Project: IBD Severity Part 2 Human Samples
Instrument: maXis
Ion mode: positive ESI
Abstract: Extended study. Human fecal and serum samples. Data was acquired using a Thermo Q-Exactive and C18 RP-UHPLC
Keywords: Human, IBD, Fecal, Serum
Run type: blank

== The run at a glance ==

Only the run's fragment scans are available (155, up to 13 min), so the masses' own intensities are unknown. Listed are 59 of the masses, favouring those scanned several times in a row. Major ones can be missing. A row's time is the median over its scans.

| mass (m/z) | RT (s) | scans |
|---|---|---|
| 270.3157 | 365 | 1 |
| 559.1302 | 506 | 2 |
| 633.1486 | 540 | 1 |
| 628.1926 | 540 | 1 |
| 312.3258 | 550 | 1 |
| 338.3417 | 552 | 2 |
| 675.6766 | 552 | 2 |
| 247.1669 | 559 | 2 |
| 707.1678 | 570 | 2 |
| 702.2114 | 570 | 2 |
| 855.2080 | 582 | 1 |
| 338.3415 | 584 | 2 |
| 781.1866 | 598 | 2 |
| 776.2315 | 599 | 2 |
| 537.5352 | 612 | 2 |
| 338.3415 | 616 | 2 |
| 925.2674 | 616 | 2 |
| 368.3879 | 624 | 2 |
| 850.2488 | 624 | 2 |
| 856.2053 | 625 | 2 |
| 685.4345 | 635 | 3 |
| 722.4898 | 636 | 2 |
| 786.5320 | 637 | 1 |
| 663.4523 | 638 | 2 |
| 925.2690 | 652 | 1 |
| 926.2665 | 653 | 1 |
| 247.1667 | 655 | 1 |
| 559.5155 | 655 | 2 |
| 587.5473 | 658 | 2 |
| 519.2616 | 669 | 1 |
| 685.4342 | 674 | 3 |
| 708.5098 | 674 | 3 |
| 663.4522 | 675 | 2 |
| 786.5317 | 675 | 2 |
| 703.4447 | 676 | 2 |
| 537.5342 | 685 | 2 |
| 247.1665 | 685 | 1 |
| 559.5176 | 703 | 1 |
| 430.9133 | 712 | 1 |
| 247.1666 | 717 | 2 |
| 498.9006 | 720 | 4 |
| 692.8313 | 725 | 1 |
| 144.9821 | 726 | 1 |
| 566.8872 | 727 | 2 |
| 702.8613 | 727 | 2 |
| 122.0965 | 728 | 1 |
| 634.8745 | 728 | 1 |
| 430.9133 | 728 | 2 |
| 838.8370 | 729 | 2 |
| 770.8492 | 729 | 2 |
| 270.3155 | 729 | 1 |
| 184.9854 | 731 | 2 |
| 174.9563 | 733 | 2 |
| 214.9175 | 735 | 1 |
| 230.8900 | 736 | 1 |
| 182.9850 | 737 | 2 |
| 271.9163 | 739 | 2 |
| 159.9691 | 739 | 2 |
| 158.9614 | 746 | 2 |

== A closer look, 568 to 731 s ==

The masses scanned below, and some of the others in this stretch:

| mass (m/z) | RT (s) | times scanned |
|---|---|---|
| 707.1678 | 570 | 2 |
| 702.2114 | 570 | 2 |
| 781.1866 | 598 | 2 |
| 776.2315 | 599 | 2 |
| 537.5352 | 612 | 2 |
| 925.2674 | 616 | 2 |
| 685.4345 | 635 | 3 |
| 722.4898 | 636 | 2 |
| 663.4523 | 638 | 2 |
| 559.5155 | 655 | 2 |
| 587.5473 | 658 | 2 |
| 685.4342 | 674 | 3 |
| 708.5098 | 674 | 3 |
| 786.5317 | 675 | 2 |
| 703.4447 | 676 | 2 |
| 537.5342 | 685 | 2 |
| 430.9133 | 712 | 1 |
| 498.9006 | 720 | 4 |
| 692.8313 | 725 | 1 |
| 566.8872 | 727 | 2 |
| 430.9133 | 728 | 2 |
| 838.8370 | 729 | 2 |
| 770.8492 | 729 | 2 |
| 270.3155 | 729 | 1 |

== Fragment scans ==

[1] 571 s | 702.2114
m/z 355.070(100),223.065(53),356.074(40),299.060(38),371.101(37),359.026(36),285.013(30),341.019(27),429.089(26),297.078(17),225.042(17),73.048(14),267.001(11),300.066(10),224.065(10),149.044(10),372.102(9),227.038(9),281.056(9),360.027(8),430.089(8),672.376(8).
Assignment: Likely siloxane background ion.

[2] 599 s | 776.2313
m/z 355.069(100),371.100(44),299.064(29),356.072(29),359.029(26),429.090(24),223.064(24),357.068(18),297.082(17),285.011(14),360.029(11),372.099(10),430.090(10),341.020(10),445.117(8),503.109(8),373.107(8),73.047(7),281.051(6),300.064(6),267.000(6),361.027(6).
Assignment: Likely siloxane background ion.

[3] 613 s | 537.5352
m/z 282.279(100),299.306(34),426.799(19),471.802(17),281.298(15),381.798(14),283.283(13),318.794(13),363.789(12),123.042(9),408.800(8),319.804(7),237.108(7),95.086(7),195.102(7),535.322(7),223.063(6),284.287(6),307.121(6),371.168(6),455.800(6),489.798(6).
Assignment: Best ion formula, uncertain: C34H69N2O2+.
Fragment ions:
- 299.306: C18H39N2O+
- 282.279: C18H36NO+
- 123.042: C7H7O2+
- 95.086: C7H11+
Chance of each structure for C34H68N2O2 [M+H]+:
- N-[2-(hexadecanoylamino)ethyl]hexadecanamide, CCCCCCCCCCCCCCCC(=O)NCCNC(=O)CCCCCCCCCCCCCCC: 0.40
- other: 0.60

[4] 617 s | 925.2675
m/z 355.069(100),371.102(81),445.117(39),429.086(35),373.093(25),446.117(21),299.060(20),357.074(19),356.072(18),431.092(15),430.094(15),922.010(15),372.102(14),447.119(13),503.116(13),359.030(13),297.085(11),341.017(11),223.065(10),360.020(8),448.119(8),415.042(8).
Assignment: Likely siloxane background ion.

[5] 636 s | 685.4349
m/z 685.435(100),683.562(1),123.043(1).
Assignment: The ion is C42H63NaO4P+. This ion alone may not settle the call.

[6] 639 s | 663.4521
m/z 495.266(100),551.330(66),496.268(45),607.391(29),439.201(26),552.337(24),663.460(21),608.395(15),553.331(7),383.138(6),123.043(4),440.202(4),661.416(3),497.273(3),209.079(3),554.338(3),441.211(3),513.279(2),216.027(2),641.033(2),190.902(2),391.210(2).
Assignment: Likely Tris(2,4-di-tert-butylphenyl)phosphate, CC(C)(C)c1ccc(OP(=O)(Oc2ccc(C(C)(C)C)cc2C(C)(C)C)Oc2ccc(C(C)(C)C)cc2C(C)(C)C)c(C(C)(C)C)c1 (C42H63O4P, [M+H]+). Class: Organic phosphoric acids and derivatives.
Fragment ions:
- 607.391: C38H56O4P+
- 551.330: C34H48O4P+
- 495.266: C30H40O4P+
- 439.201: C26H32O4P+
- 383.138: C22H24O4P+
Chance of each structure for C42H63O4P [M+H]+:
- Tris(2,4-di-tert-butylphenyl)phosphate, CC(C)(C)c1ccc(OP(=O)(Oc2ccc(C(C)(C)C)cc2C(C)(C)C)Oc2ccc(C(C)(C)C)cc2C(C)(C)C)c(C(C)(C)C)c1: 0.84
- other: 0.16

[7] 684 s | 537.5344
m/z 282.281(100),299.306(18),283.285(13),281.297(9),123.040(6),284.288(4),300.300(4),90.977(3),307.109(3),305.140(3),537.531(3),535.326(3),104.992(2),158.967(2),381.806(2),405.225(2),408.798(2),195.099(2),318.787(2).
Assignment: Tentatively N-[2-(hexadecanoylamino)ethyl]hexadecanamide, CCCCCCCCCCCCCCCC(=O)NCCNC(=O)CCCCCCCCCCCCCCC or a related isomer (C34H68N2O2, [M+H]+).
Fragment ions:
- 537.531: C34H69N2O2+ (precursor)
- 299.306: C18H39N2O+
- 282.281: C18H36NO+
- 281.297: C18H37N2+

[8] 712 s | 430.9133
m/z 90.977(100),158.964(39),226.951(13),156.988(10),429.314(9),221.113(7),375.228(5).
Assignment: Likely salt cluster ion.

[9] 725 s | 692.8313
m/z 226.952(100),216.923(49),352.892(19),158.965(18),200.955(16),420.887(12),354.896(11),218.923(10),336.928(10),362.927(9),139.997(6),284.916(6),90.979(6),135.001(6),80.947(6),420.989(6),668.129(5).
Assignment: Likely inorganic or metal-containing ion.

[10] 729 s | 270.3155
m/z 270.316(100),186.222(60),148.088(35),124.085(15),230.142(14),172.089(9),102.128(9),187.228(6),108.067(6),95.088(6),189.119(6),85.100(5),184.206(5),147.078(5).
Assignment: The ion is C18H40N+.

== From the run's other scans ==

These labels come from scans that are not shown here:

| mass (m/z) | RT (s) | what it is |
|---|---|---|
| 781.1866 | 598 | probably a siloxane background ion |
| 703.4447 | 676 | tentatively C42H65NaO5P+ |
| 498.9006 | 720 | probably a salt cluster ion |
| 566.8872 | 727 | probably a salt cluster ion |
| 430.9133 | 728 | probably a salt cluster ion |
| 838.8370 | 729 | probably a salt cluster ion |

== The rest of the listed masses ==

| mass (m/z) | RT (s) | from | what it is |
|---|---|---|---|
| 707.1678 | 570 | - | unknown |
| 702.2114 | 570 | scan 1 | probably a siloxane background ion |
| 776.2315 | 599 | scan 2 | probably a siloxane background ion |
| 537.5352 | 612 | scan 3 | tentatively C34H69N2O2+ |
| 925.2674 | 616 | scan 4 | probably a siloxane background ion |
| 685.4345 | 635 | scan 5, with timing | probably [M+Na]+ of the molecule that gives 663.4523 (likely Tris(2,4-di-tert-butylphenyl)phosphate), usually a lab contaminant |
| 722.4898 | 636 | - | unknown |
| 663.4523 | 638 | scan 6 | likely Tris(2,4-di-tert-butylphenyl)phosphate, C42H63O4P [M+H]+, usually a lab contaminant |
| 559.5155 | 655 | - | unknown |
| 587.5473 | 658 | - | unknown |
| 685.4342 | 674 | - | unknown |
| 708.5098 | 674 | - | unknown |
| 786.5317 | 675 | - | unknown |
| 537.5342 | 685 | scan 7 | tentatively N-[2-(hexadecanoylamino)ethyl]hexadecanamide or an isomer, C34H68N2O2 [M+H]+, usually a lab contaminant |
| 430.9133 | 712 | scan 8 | probably a salt cluster ion |
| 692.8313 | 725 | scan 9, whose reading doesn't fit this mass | unknown |
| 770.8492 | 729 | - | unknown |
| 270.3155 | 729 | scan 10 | probably C18H40N+ |

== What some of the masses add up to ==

- At 638 s, 2 masses probably come from one molecule, likely Tris(2,4-di-tert-butylphenyl)phosphate (C42H63O4P), usually a lab contaminant: 663.4523 [M+H]+ and 685.4345 [M+Na]+.